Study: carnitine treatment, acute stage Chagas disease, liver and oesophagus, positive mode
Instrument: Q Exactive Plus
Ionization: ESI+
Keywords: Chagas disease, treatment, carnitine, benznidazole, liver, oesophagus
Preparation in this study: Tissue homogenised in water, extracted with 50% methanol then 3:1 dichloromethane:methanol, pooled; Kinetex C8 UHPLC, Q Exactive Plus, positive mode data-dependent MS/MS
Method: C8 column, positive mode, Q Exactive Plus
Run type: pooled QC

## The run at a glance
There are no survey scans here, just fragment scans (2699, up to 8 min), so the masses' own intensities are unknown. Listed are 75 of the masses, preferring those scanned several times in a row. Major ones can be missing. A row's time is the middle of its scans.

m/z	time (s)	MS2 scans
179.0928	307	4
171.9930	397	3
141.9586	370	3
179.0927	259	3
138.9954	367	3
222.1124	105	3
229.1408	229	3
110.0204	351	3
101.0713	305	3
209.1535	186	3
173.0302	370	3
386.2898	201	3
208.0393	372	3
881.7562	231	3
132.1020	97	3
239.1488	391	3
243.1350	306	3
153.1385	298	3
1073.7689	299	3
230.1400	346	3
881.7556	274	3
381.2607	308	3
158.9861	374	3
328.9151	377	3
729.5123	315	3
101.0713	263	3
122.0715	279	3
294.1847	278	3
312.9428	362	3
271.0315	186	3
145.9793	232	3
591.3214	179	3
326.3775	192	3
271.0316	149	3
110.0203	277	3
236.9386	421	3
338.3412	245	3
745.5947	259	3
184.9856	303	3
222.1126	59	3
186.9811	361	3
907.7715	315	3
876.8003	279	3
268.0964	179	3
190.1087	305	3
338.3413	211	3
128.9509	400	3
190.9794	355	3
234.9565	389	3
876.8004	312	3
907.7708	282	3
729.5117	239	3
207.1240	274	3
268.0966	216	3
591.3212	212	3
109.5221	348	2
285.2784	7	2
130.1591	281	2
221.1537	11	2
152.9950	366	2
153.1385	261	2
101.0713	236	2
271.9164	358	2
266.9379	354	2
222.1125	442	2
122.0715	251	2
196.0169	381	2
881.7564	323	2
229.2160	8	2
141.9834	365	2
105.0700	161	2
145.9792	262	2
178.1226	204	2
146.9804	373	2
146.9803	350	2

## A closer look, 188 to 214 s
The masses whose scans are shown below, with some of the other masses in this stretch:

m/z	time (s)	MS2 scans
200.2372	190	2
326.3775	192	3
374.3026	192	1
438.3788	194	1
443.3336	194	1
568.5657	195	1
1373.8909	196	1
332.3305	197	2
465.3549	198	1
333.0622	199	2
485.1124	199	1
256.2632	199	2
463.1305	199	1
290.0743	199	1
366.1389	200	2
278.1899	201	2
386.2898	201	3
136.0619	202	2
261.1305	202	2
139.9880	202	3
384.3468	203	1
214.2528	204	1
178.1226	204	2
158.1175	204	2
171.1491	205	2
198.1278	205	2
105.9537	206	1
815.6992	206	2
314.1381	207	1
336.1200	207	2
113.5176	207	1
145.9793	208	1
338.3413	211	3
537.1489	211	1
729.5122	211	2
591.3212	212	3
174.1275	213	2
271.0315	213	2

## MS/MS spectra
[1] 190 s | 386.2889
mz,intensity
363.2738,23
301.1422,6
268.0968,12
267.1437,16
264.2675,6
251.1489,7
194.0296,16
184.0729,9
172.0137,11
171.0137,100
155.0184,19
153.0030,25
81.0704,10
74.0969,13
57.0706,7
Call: Fragments with one fitting formula: 81.0704 C6H9+, 74.0969 C4H12N+, 57.0706 C4H9+. No confident formula. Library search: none.

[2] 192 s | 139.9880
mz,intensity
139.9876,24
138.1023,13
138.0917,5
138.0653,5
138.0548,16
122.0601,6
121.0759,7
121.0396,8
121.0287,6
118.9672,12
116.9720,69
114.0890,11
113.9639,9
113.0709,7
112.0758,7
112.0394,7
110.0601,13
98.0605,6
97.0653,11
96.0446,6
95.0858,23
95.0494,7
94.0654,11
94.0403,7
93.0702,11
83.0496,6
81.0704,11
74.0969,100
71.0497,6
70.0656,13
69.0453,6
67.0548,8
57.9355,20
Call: No confident formula. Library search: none.

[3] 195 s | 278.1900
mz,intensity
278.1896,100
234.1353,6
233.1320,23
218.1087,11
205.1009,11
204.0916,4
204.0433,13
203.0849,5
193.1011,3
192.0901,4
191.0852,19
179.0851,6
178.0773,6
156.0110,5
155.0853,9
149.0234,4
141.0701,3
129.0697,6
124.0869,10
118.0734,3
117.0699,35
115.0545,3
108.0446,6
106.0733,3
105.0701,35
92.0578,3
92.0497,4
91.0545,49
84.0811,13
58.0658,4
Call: Composition C20H24N+; not identified further. Likely class: Dibenzocycloheptenes.
Assigned peaks:
- 278.1896 C20H24N+ precursor
- 233.1320 C18H17+ loss of C2H7N
- 218.1087 C17H14+•
- 205.1009 C16H13+ loss of C4H11N
- 193.1011 C15H13+ loss of C5H11N
- 191.0852 C15H11+ loss of C5H13N
- 179.0851 C14H11+ loss of C6H13N
- 178.0773 C14H10+•
- 155.0853 C12H11+
- 141.0701 C11H9+
- 129.0697 C10H9+
- 117.0699 C9H9+
- 115.0545 C9H7+
- 105.0701 C8H9+
- 92.0497 C6H6N+
- 91.0545 C7H7+
- 84.0811 C5H10N+
- 58.0658 C3H8N+

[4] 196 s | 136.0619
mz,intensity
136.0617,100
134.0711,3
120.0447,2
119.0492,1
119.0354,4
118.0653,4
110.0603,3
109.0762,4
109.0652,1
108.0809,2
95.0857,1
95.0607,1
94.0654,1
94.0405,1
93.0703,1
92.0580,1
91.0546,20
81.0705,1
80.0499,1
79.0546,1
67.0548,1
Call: Tentative composition C5H6N5+.

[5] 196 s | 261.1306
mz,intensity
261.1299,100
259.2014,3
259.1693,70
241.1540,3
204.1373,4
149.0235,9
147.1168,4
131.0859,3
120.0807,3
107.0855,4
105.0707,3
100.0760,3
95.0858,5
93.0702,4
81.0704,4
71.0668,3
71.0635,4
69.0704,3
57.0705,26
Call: Composition C10H22NaO6+; not identified further. This ion alone may not settle the call.

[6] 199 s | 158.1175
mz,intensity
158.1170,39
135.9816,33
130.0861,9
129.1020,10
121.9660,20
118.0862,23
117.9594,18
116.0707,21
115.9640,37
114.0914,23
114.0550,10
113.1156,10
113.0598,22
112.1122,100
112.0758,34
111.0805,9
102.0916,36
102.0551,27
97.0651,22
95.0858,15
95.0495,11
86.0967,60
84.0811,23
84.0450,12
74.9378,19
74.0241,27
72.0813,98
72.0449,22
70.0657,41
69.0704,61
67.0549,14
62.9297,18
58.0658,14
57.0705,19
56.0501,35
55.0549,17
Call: C8H16NO2+; most likely C8H15NO2 as [M+H]+. No structure assigned. Likely class: Carboxylic acids and derivatives.
Assigned peaks:
- 158.1170 C8H16NO2+ precursor
- 130.0861 C6H12NO2+ loss of C2H4
- 118.0862 C5H12NO2+ loss of C3H4
- 116.0707 C5H10NO2+ loss of C3H6
- 114.0914 C6H12NO+ loss of C2H4O
- 114.0550 C5H8NO2+ loss of C3H8
- 113.0598 C6H9O2+ loss of C2H7N
- 112.1122 C7H14N+ loss of CH2O2
- 112.0758 C6H10NO+ loss of C2H6O
- 111.0805 C7H11O+ loss of CH5NO
- 102.0916 C5H12NO+ loss of C3H4O
- 102.0551 C4H8NO2+ loss of C4H8
- 97.0651 C6H9O+ loss of C2H7NO
- 95.0858 C7H11+ loss of CH5NO2
- 95.0495 C6H7O+
- 86.0967 C5H12N+ loss of C3H4O2
- 84.0811 C5H10N+ loss of C3H6O2
- 84.0450 C4H6NO+ loss of C4H10O
- 74.0241 C2H4NO2+ loss of C6H12
- 72.0813 C4H10N+ loss of C4H6O2
- 72.0449 C3H6NO+ loss of C5H10O
- 70.0657 C4H8N+ loss of C4H8O2
- 69.0704 C5H9+ loss of C3H7NO2
- 67.0549 C5H7+ loss of C3H9NO2
- 58.0658 C3H8N+
- 57.0705 C4H9+
- 56.0501 C3H6N+
- 55.0549 C4H7+

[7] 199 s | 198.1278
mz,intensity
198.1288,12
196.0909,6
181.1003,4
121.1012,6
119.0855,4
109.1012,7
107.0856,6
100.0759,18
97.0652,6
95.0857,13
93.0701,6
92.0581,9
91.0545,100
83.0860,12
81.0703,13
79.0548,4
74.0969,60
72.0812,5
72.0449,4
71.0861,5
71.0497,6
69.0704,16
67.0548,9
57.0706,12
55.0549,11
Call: Composition C14H16N+; not identified further.
Assigned peaks:
- 198.1288 C14H16N+ precursor
- 181.1003 C14H13+ loss of NH3
- 121.1012 C9H13+ loss of C5H3N
- 119.0855 C9H11+ loss of C5H5N
- 109.1012 C8H13+ loss of C6H3N
- 107.0856 C8H11+ loss of C6H5N
- 95.0857 C7H11+
- 93.0701 C7H9+
- 91.0545 C7H7+
- 83.0860 C6H11+
- 81.0703 C6H9+
- 79.0548 C6H7+
- 72.0812 C4H10N+
- 71.0861 C5H11+
- 69.0704 C5H9+
- 67.0548 C5H7+
- 57.0706 C4H9+
- 55.0549 C4H7+

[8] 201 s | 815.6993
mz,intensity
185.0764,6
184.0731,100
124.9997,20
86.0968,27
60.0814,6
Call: Fragments are those of a sphingomyelin. Mass fits SM 42:1;O2, C47H95N2O6P, as [M+H]+.
Assigned peaks:
- 184.0731 C5H15NO4P+
- 124.9997 C2H6O4P+
- 86.0968 C5H12N+
- 60.0814 C3H10N+

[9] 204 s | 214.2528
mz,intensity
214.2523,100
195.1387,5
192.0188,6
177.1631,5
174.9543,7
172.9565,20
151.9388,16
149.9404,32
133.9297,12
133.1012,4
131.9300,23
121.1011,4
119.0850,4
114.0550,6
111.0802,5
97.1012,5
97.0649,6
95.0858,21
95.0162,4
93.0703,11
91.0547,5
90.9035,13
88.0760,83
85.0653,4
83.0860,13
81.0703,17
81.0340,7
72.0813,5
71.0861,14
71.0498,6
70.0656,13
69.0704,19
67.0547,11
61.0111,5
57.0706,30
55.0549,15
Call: Tentative composition C14H32N+.

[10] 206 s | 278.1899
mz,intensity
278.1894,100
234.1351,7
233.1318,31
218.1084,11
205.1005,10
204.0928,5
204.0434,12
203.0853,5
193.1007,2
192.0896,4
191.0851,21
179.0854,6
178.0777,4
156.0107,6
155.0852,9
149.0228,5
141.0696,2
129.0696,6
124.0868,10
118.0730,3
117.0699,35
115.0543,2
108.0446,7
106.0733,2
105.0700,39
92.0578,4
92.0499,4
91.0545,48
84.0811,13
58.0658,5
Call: Composition C20H24N+; not identified further. Likely class: Dibenzocycloheptenes.
Assigned peaks:
- 278.1894 C20H24N+ precursor
- 233.1318 C18H17+ loss of C2H7N
- 218.1084 C17H14+•
- 205.1005 C16H13+ loss of C4H11N
- 193.1007 C15H13+ loss of C5H11N
- 191.0851 C15H11+ loss of C5H13N
- 179.0854 C14H11+ loss of C6H13N
- 155.0852 C12H11+
- 141.0696 C11H9+
- 129.0696 C10H9+
- 117.0699 C9H9+
- 115.0543 C9H7+
- 105.0700 C8H9+
- 92.0499 C6H6N+
- 91.0545 C7H7+
- 84.0811 C5H10N+
- 58.0658 C3H8N+

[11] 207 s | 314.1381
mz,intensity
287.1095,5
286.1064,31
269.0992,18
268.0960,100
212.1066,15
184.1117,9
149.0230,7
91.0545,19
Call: Composition C18H20NO4+; not identified further. Likely class: Coumarins and derivatives.
Assigned peaks:
- 286.1064 C16H16NO4+ loss of C2H4
- 268.0960 C16H14NO3+ loss of C2H6O
- 212.1066 C14H14NO+
- 184.1117 C13H14N+
- 149.0230 C8H5O3+
- 91.0545 C7H7+

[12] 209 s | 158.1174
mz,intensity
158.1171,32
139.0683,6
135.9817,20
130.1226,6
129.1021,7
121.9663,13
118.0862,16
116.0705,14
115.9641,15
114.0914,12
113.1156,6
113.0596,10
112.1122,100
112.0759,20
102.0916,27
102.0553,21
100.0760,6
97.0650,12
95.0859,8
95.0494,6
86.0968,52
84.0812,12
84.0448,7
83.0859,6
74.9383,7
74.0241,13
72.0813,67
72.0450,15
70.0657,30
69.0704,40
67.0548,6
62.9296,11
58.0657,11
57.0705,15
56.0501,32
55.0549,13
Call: C8H16NO2+; most likely C8H15NO2 as [M+H]+. No structure assigned. Likely class: Carboxylic acids and derivatives.
Assigned peaks:
- 158.1171 C8H16NO2+ precursor
- 130.1226 C7H16NO+ loss of CO
- 118.0862 C5H12NO2+ loss of C3H4
- 116.0705 C5H10NO2+ loss of C3H6
- 114.0914 C6H12NO+ loss of C2H4O
- 113.0596 C6H9O2+ loss of C2H7N
- 112.1122 C7H14N+ loss of CH2O2
- 112.0759 C6H10NO+ loss of C2H6O
- 102.0916 C5H12NO+ loss of C3H4O
- 102.0553 C4H8NO2+ loss of C4H8
- 100.0760 C5H10NO+ loss of C3H6O
- 97.0650 C6H9O+ loss of C2H7NO
- 95.0859 C7H11+ loss of CH5NO2
- 95.0494 C6H7O+
- 86.0968 C5H12N+ loss of C3H4O2
- 84.0812 C5H10N+ loss of C3H6O2
- 84.0448 C4H6NO+ loss of C4H10O
- 83.0859 C6H11+ loss of C2H5NO2
- 74.0241 C2H4NO2+ loss of C6H12
- 72.0813 C4H10N+ loss of C4H6O2
- 72.0450 C3H6NO+ loss of C5H10O
- 70.0657 C4H8N+ loss of C4H8O2
- 69.0704 C5H9+ loss of C3H7NO2
- 67.0548 C5H7+ loss of C3H9NO2
- 58.0657 C3H8N+
- 57.0705 C4H9+
- 56.0501 C3H6N+
- 55.0549 C4H7+

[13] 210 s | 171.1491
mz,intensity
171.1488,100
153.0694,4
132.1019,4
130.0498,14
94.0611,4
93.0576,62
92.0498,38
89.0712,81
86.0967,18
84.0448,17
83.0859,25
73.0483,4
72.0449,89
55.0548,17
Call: C9H19N2O+; most likely C9H18N2O as [M+H]+. No structure assigned.
Candidates for C9H18N2O [M+H]+, with the chance of each:
- 3-Cyclohexyl-1,1-dimethylurea, CN(C)C(=O)NC1CCCCC1, p=0.36
- something else, p=0.64
Assigned peaks:
- 171.1488 C9H19N2O+ precursor
- 93.0576 C6H7N+•
- 92.0498 C6H6N+
- 89.0712 C3H9N2O+ loss of C6H10
- 86.0967 C5H12N+ loss of C4H7NO
- 84.0448 C4H6NO+ loss of C5H13N
- 83.0859 C6H11+ loss of C3H8N2O
- 72.0449 C3H6NO+ loss of C6H13N
- 55.0548 C4H7+

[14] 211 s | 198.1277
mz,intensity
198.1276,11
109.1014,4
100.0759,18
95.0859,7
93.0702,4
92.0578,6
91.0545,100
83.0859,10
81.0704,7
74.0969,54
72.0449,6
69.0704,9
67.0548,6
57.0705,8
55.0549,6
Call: Composition C14H16N+; not identified further.
Assigned peaks:
- 198.1276 C14H16N+ precursor
- 109.1014 C8H13+ loss of C6H3N
- 95.0859 C7H11+
- 93.0702 C7H9+
- 91.0545 C7H7+
- 83.0859 C6H11+
- 81.0704 C6H9+
- 69.0704 C5H9+
- 67.0548 C5H7+
- 57.0705 C4H9+
- 55.0549 C4H7+

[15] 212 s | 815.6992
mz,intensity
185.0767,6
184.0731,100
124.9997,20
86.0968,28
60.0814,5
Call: sphingomyelin; SM 42:1;O2; C47H95N2O6P; [M+H]+.
Assigned peaks:
- 184.0731 C5H15NO4P+
- 124.9997 C2H6O4P+
- 86.0968 C5H12N+
- 60.0814 C3H10N+

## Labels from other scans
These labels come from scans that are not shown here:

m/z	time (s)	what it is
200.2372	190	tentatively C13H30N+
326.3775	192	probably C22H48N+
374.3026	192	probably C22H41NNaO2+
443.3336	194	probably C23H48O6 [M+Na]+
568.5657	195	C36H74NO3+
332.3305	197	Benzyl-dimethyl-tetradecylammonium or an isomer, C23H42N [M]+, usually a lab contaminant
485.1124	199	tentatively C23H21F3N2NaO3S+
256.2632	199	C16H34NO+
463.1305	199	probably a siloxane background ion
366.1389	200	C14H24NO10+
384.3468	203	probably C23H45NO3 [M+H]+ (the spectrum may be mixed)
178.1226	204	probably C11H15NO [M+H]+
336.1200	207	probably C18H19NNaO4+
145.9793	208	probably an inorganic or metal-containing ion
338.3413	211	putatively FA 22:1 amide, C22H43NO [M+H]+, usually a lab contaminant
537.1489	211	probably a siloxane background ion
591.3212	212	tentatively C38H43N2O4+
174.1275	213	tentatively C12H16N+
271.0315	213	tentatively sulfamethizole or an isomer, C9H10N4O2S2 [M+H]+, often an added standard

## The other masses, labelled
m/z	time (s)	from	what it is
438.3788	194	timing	probably [M+NH4]+ of the molecule that gives 443.3336 (C23H48O6)
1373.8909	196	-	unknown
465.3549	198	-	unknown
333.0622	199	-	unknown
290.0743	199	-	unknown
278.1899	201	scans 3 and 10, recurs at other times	C20H24N+ (perhaps background, or a peak's tail)
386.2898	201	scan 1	unknown
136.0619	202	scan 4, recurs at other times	tentatively C5H6N5+ (perhaps background, or a peak's tail)
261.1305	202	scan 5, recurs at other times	probably C10H22NaO6+ (perhaps background, or a peak's tail)
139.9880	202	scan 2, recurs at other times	unknown (perhaps background, or a peak's tail)
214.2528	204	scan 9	tentatively C14H32N+
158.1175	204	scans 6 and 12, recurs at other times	probably C8H15NO2 [M+H]+ (perhaps background, or a peak's tail)
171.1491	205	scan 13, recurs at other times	probably C9H18N2O [M+H]+ (perhaps background, or a peak's tail)
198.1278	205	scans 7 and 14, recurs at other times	C14H16N+ (perhaps background, or a peak's tail)
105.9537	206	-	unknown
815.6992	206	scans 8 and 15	SM 42:1;O2, C47H95N2O6P [M+H]+
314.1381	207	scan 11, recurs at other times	C18H20NO4+ (perhaps background, or a peak's tail)
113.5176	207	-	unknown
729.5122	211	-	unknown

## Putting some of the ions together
- At 194 s, 2 masses probably come from one molecule, C23H48O6: 443.3336 [M+Na]+ and 438.3788 [M+NH4]+.